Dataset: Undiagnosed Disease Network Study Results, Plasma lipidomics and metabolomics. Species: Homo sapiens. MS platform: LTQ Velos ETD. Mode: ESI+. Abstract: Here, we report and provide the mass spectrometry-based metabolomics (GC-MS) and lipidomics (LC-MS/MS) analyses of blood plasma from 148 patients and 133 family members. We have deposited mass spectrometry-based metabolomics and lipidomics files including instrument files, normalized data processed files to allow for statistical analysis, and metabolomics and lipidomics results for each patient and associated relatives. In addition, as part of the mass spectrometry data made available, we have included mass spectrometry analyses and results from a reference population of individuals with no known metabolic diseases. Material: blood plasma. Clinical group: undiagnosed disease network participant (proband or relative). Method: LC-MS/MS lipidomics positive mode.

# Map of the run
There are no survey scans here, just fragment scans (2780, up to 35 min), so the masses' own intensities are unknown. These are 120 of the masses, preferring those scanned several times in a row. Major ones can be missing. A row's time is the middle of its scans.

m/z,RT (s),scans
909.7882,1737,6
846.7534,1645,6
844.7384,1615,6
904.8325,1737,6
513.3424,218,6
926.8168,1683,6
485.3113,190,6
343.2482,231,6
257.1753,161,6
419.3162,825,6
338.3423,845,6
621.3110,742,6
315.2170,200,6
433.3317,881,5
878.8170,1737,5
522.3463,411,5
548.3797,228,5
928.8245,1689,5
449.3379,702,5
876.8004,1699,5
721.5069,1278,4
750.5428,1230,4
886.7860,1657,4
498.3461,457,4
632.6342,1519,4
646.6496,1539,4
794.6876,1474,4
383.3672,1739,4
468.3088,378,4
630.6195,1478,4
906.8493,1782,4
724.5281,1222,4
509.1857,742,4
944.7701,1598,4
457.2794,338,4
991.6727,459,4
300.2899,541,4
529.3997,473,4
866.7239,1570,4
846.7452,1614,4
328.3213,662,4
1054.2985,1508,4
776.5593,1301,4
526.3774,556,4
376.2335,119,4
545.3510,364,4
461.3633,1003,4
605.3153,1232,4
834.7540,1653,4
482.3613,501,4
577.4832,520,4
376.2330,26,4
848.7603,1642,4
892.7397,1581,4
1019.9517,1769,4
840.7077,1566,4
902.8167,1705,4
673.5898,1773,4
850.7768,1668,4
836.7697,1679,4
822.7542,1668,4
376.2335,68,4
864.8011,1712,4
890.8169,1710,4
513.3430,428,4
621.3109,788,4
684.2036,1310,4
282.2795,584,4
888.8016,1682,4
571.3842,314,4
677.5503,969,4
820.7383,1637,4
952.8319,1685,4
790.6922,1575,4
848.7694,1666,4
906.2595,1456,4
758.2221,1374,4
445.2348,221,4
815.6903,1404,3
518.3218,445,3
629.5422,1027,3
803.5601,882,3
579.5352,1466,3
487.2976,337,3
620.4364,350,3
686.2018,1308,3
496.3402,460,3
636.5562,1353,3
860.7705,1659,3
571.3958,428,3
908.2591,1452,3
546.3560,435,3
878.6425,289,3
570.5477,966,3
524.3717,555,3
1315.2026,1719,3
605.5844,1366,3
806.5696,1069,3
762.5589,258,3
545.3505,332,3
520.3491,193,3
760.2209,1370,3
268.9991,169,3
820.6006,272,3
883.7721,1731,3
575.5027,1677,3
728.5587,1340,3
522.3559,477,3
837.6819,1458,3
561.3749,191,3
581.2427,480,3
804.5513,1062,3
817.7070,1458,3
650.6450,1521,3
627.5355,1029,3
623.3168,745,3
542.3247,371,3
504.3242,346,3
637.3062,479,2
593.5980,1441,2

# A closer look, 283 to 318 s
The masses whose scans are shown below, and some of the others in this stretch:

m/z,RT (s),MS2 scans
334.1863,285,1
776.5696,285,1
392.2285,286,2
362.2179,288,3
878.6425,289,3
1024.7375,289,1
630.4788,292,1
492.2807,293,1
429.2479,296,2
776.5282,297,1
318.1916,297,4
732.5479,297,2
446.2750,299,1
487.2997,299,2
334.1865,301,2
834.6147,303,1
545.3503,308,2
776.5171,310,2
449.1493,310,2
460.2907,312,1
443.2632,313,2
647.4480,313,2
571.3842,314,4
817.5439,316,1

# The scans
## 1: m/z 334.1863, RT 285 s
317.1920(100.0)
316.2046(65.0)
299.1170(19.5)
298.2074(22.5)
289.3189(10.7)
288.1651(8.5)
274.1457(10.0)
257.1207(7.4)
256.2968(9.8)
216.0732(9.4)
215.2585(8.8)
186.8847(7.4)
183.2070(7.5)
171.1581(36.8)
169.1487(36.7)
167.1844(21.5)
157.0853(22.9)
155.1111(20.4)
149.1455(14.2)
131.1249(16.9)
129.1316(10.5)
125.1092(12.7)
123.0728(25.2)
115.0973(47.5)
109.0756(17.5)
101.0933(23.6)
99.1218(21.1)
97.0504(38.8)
Composition C15H28NO7+; not identified further. This scan alone may not settle the call.

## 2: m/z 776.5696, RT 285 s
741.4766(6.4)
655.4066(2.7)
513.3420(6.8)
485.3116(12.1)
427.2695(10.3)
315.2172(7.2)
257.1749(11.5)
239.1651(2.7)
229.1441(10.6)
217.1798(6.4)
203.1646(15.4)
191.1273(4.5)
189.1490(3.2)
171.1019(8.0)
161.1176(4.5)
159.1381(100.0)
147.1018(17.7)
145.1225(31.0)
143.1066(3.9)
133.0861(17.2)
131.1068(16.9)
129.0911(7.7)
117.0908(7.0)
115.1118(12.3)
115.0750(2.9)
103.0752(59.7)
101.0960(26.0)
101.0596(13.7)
Low-mass fragments fit 171.1019 C9H15O3+, 159.1381 C9H19O2+, 147.1018 C7H15O3+, 145.1225 C8H17O2+, 133.0861 C6H13O3+, 131.1068 C7H15O2+, 129.0911 C7H13O2+. Formula: undetermined. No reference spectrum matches.

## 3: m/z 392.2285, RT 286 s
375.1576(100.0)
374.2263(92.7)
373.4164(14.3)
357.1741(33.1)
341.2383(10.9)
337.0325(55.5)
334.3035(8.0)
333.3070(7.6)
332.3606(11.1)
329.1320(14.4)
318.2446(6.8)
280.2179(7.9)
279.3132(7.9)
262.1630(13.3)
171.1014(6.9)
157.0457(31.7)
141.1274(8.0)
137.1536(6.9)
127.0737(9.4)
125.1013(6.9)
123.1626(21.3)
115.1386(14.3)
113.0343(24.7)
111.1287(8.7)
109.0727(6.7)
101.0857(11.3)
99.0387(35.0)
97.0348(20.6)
Tentative composition C18H34NO8+. This scan alone may not settle the call.

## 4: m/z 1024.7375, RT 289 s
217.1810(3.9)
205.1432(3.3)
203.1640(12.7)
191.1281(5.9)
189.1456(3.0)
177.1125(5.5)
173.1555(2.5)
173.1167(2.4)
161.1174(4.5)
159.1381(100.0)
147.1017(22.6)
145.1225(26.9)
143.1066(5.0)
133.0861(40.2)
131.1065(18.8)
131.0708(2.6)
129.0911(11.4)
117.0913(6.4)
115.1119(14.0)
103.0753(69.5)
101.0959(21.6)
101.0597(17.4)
Low-mass fragments fit 159.1381 C9H19O2+, 147.1017 C7H15O3+, 145.1225 C8H17O2+, 133.0861 C6H13O3+, 129.0911 C7H13O2+, 117.0913 C6H13O2+, 115.1119 C7H15O+. Formula: undetermined. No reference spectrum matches.

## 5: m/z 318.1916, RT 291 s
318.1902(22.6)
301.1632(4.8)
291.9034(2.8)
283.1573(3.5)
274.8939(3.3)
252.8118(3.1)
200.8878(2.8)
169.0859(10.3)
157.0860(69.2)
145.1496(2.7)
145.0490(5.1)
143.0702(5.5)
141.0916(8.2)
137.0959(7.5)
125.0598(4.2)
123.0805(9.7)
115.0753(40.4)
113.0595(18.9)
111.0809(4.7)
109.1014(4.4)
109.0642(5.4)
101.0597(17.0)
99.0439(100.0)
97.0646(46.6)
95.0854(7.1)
Composition C15H28NO6+; not identified further. Confidence 0.99.
Peak assignments:
  95.0854: C7H11+
  97.0646: C6H9O+
  99.0439: C5H7O2+
  101.0597: C5H9O2+
  109.0642: C7H9O+
  109.1014: C8H13+
  111.0809: C7H11O+
  113.0595: C6H9O2+
  115.0753: C6H11O2+
  123.0805: C8H11O+
  125.0598: C7H9O2+
  137.0959: C9H13O+
  141.0916: C8H13O2+
  143.0702: C7H11O3+
  145.0490: C6H9O4+
  157.0860: C8H13O3+
  169.0859: C9H13O3+
  318.1902: C15H28NO6+ (precursor)

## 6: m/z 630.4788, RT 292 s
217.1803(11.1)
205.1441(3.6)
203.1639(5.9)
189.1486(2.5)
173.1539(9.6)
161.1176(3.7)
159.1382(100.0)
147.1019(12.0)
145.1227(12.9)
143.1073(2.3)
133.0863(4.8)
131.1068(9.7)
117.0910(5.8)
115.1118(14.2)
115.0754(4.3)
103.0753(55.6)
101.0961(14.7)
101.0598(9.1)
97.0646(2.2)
Likely formula C31H64O11 ([M+NH4]+, ion C31H68NO11+). Confidence 0.93.
Peak assignments:
  101.0598: C5H9O2+
  101.0961: C6H13O+
  103.0753: C5H11O2+
  115.0754: C6H11O2+
  115.1118: C7H15O+
  117.0910: C6H13O2+
  131.1068: C7H15O2+
  133.0863: C6H13O3+
  145.1227: C8H17O2+
  147.1019: C7H15O3+
  159.1382: C9H19O2+
  173.1539: C10H21O2+
  203.1639: C11H23O3+
  217.1803: C12H25O3+

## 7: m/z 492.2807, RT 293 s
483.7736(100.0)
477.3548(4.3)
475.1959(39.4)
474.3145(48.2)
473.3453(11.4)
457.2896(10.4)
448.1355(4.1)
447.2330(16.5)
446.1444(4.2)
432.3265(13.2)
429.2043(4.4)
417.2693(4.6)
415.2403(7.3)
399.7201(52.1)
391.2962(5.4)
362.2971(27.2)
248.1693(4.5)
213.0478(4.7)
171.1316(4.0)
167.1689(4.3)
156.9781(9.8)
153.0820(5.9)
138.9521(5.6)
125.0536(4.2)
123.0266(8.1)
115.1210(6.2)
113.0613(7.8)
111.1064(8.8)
Composition C23H42NO10+; not identified further. This scan alone may not settle the call. Much of the strong signal is not assigned to this ion.

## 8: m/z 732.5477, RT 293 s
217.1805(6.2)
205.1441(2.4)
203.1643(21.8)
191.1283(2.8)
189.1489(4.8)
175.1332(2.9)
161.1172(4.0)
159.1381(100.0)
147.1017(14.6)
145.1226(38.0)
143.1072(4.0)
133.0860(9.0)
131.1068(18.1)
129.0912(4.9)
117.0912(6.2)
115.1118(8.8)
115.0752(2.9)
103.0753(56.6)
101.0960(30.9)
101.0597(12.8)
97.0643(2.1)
Tentative composition C36H78NO13+. Confidence 0.59.
Peak assignments:
  101.0597: C5H9O2+
  101.0960: C6H13O+
  103.0753: C5H11O2+
  115.1118: C7H15O+
  117.0912: C6H13O2+
  129.0912: C7H13O2+
  131.1068: C7H15O2+
  133.0860: C6H13O3+
  143.1072: C8H15O2+
  145.1226: C8H17O2+
  147.1017: C7H15O3+
  159.1381: C9H19O2+
  189.1489: C10H21O3+
  203.1643: C11H23O3+
  217.1805: C12H25O3+

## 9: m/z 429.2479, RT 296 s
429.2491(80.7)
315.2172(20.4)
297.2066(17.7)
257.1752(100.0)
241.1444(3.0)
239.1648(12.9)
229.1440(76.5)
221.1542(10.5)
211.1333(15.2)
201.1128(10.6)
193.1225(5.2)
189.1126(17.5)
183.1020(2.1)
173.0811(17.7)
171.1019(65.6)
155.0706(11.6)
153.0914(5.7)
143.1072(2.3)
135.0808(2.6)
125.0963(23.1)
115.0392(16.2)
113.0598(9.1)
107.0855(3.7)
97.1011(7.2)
Likely formula C22H36O8 ([M+H]+, ion C22H37O8+). Confidence 0.78.
Peak assignments:
  97.1011: C7H13+
  113.0598: C6H9O2+
  115.0392: C5H7O3+
  125.0963: C8H13O+
  153.0914: C9H13O2+
  155.0706: C8H11O3+
  171.1019: C9H15O3+
  173.0811: C8H13O4+
  189.1126: C9H17O4+
  193.1225: C12H17O2+
  201.1128: C10H17O4+
  211.1333: C12H19O3+
  221.1542: C14H21O2+
  229.1440: C12H21O4+
  239.1648: C14H23O3+
  257.1752: C14H25O4+
  297.2066: C17H29O4+
  315.2172: C17H31O5+
  429.2491: C22H37O8+ (precursor)

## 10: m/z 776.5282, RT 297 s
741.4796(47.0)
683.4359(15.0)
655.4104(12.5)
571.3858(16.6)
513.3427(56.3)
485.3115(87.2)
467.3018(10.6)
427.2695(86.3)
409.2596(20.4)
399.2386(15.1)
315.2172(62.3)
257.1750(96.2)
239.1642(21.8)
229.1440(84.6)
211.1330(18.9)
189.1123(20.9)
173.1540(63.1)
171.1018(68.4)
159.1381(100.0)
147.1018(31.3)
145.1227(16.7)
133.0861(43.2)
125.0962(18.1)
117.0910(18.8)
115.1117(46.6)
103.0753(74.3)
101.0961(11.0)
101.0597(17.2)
Low-mass fragments fit 173.1540 C10H21O2+, 171.1018 C9H15O3+, 159.1381 C9H19O2+, 147.1018 C7H15O3+, 145.1227 C8H17O2+, 133.0861 C6H13O3+, 125.0962 C8H13O+. Formula: undetermined. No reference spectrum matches.

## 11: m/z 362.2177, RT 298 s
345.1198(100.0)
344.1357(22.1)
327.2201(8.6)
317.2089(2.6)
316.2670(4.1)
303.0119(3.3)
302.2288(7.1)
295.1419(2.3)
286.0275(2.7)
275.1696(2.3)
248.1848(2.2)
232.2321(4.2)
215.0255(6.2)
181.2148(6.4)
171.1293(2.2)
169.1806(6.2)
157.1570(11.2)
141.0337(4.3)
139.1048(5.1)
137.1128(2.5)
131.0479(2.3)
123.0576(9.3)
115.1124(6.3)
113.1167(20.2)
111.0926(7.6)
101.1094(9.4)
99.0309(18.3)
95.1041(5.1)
Composition C17H32NO7+; not identified further. This scan alone may not settle the call. Much of the strong signal is not assigned to this ion.

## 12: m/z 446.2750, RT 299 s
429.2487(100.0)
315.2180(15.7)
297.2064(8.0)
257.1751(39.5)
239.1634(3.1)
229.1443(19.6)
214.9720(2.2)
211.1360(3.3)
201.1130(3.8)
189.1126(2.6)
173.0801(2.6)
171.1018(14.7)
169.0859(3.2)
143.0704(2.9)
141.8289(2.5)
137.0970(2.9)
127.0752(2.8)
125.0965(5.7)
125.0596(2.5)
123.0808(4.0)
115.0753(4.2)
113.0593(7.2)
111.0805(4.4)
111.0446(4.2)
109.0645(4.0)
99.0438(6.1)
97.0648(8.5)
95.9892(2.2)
Elutes with scan 9, and the two masses fit one molecule, C22H36O8, as [M+H]+ there and [M+NH4]+ here. That would make the ion C22H40NO8+.
Peak assignments:
  97.0648: C6H9O+
  99.0438: C5H7O2+
  109.0645: C7H9O+
  111.0446: C6H7O2+
  111.0805: C7H11O+
  113.0593: C6H9O2+
  115.0753: C6H11O2+
  123.0808: C8H11O+
  125.0965: C8H13O+
  171.1018: C9H15O3+
  229.1443: C12H21O4+
  257.1751: C14H25O4+
  297.2064: C17H29O4+
  315.2180: C17H31O5+
  429.2487: C22H37O8+ (NH3 lost)

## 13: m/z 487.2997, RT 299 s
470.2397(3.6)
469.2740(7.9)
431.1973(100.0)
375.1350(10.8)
Composition C29H44O4P+; not identified further. This scan alone may not settle the call. Much of the strong signal is not assigned to this ion.

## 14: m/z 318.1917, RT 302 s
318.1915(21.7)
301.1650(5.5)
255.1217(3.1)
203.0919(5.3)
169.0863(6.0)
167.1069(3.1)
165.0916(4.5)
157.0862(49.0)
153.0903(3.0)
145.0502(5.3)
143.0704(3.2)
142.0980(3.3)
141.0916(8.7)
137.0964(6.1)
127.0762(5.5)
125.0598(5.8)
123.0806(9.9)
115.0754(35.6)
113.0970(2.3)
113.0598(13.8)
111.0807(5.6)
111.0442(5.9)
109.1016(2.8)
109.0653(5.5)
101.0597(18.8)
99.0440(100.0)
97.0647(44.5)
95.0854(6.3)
Composition C15H28NO6+; not identified further. Confidence 0.99.
Peak assignments:
  95.0854: C7H11+
  97.0647: C6H9O+
  99.0440: C5H7O2+
  101.0597: C5H9O2+
  109.0653: C7H9O+
  111.0442: C6H7O2+
  111.0807: C7H11O+
  113.0598: C6H9O2+
  115.0754: C6H11O2+
  123.0806: C8H11O+
  125.0598: C7H9O2+
  127.0762: C7H11O2+
  137.0964: C9H13O+
  141.0916: C8H13O2+
  145.0502: C6H9O4+
  157.0862: C8H13O3+
  165.0916: C10H13O2+
  169.0863: C9H13O3+
  203.0919: C9H15O5+
  301.1650: C15H25O6+ (NH3 lost)
  318.1915: C15H28NO6+ (precursor)

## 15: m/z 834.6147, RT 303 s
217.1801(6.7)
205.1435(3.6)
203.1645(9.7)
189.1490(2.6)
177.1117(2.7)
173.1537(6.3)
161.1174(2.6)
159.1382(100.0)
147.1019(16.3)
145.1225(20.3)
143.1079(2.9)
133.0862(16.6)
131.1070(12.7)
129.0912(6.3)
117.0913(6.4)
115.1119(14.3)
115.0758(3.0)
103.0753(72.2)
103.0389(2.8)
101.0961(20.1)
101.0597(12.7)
Low-mass fragments fit 159.1382 C9H19O2+, 147.1019 C7H15O3+, 145.1225 C8H17O2+, 133.0862 C6H13O3+, 131.1070 C7H15O2+, 129.0912 C7H13O2+, 117.0913 C6H13O2+, 115.1119 C7H15O+. Formula: undetermined. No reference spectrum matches.

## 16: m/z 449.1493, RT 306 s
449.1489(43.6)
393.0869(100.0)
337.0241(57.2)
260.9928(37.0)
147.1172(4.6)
Mass differences fit C4H8 to 393.0869. Tentative formulas, best first: C20H25N4O6S+ 0.41; C19H31O8P2+ 0.34. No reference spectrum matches.

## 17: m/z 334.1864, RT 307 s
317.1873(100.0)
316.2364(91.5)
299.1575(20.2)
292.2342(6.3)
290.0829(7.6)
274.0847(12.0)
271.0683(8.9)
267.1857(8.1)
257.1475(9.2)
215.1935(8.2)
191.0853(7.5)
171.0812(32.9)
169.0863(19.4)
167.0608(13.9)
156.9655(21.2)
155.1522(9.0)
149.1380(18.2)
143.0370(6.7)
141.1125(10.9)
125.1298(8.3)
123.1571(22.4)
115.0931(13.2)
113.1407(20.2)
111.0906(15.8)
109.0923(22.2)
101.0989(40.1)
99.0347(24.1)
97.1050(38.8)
Composition C15H28NO7+; not identified further. This scan alone may not settle the call.

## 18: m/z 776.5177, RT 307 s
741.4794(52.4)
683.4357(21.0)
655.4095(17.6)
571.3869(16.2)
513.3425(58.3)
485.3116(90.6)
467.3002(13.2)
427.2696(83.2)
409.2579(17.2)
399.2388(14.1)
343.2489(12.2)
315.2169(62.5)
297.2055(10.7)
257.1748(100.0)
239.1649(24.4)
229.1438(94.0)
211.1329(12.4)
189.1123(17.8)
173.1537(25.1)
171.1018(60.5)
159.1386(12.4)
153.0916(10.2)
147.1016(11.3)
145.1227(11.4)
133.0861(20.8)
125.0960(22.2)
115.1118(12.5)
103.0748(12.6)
Likely formula C40H70O13 ([M+NH4]+, ion C40H74NO13+). Confidence 0.86.
Peak assignments:
  103.0748: C5H11O2+
  115.1118: C7H15O+
  125.0960: C8H13O+
  133.0861: C6H13O3+
  145.1227: C8H17O2+
  147.1016: C7H15O3+
  153.0916: C9H13O2+
  159.1386: C9H19O2+
  171.1018: C9H15O3+
  173.1537: C10H21O2+
  189.1123: C9H17O4+
  211.1329: C12H19O3+
  229.1438: C12H21O4+
  239.1649: C14H23O3+
  257.1748: C14H25O4+
  297.2055: C17H29O4+
  315.2169: C17H31O5+
  343.2489: C19H35O5+
  399.2388: C21H35O7+
  409.2579: C23H37O6+
  427.2696: C23H39O7+
  467.3002: C26H43O7+
  485.3116: C26H45O8+
  513.3425: C28H49O8+
  571.3869: C31H55O9+
  683.4357: C37H63O11+
  741.4794: C40H69O12+ (H2O + NH3 lost)

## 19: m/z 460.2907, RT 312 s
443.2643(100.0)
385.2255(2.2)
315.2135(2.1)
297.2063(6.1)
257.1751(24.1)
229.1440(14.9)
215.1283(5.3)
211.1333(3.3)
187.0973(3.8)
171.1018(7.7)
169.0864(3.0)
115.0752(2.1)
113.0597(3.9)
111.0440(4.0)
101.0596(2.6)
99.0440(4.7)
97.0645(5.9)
C23H42NO8+ fits the precursor's mass; [M+NH4]+ of C23H38O8. Structure not assigned.
Peak assignments:
  97.0645: C6H9O+
  99.0440: C5H7O2+
  111.0440: C6H7O2+
  171.1018: C9H15O3+
  215.1283: C11H19O4+
  229.1440: C12H21O4+
  257.1751: C14H25O4+
  297.2063: C17H29O4+
  443.2643: C23H39O8+ (NH3 lost)

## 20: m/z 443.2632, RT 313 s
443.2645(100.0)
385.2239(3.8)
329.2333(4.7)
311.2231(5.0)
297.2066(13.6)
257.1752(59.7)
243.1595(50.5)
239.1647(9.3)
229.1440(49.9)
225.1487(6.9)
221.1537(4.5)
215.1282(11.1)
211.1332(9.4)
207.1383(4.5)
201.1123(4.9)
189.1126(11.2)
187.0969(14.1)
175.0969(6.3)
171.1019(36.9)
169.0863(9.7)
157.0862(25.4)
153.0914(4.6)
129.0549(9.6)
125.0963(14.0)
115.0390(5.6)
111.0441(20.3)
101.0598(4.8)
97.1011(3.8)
Comes out with scan 19, and together they fit one molecule, C23H38O8, as [M+NH4]+ there and [M+H]+ here. So this ion is probably C23H39O8+.
Peak assignments:
  97.1011: C7H13+
  101.0598: C5H9O2+
  111.0441: C6H7O2+
  115.0390: C5H7O3+
  125.0963: C8H13O+
  129.0549: C6H9O3+
  153.0914: C9H13O2+
  157.0862: C8H13O3+
  169.0863: C9H13O3+
  171.1019: C9H15O3+
  175.0969: C8H15O4+
  187.0969: C9H15O4+
  189.1126: C9H17O4+
  201.1123: C10H17O4+
  207.1383: C13H19O2+
  211.1332: C12H19O3+
  215.1282: C11H19O4+
  221.1537: C14H21O2+
  225.1487: C13H21O3+
  229.1440: C12H21O4+
  239.1647: C14H23O3+
  243.1595: C13H23O4+
  257.1752: C14H25O4+
  297.2066: C17H29O4+
  311.2231: C18H31O4+
  329.2333: C18H33O5+
  385.2239: C20H33O7+ (C3H6O lost)
  443.2645: C23H39O8+ (precursor)

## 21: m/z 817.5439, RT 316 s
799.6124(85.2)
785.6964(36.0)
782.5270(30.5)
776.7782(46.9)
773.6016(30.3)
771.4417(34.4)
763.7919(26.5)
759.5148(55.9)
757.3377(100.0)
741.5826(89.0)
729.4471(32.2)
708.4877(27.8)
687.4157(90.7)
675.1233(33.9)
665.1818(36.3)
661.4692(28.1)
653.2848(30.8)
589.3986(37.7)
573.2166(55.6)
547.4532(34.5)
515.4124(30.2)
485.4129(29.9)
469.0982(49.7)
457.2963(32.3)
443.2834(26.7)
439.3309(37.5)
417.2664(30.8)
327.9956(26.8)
Tentative composition C42H77N2O13+. Another ion of the same compound would help confirm this.

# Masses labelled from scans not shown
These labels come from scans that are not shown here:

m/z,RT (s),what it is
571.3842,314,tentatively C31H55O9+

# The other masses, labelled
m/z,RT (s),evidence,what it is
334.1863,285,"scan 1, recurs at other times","probably C15H28NO7+ (perhaps background, or a peak's tail)"
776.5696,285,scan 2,not assigned
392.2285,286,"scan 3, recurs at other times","tentatively C18H34NO8+ (perhaps background, or a peak's tail)"
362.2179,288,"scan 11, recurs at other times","probably C17H32NO7+ (the spectrum may be mixed) (perhaps background, or a peak's tail)"
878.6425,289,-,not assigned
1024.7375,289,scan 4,not assigned
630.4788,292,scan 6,probably C31H64O11 [M+NH4]+
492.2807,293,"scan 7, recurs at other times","probably C23H42NO10+ (the spectrum may be mixed) (perhaps background, or a peak's tail)"
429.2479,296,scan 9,probably C22H36O8 [M+H]+
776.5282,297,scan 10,not assigned
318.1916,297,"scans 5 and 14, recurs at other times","C15H28NO6+ (perhaps background, or a peak's tail)"
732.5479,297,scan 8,tentatively C36H78NO13+
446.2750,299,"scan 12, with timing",probably [M+NH4]+ of the molecule that gives 429.2479 (C22H36O8)
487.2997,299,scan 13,probably C29H44O4P+ (the spectrum may be mixed)
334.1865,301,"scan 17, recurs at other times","probably C15H28NO7+ (perhaps background, or a peak's tail)"
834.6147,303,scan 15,not assigned
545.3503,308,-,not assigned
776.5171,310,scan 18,probably C40H70O13 [M+NH4]+
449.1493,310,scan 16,not assigned
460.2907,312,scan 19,probably C23H38O8 [M+NH4]+
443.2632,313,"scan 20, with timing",probably [M+H]+ of the molecule that gives 460.2907 (C23H38O8)
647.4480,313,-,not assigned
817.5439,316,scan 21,tentatively C42H77N2O13+

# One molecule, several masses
- At 296 s, 2 masses probably come from one molecule, C22H36O8: 429.2479 [M+H]+ and 446.2750 [M+NH4]+.
- At 312 s, 2 masses probably come from one molecule, C23H38O8: 460.2907 [M+NH4]+ and 443.2632 [M+H]+.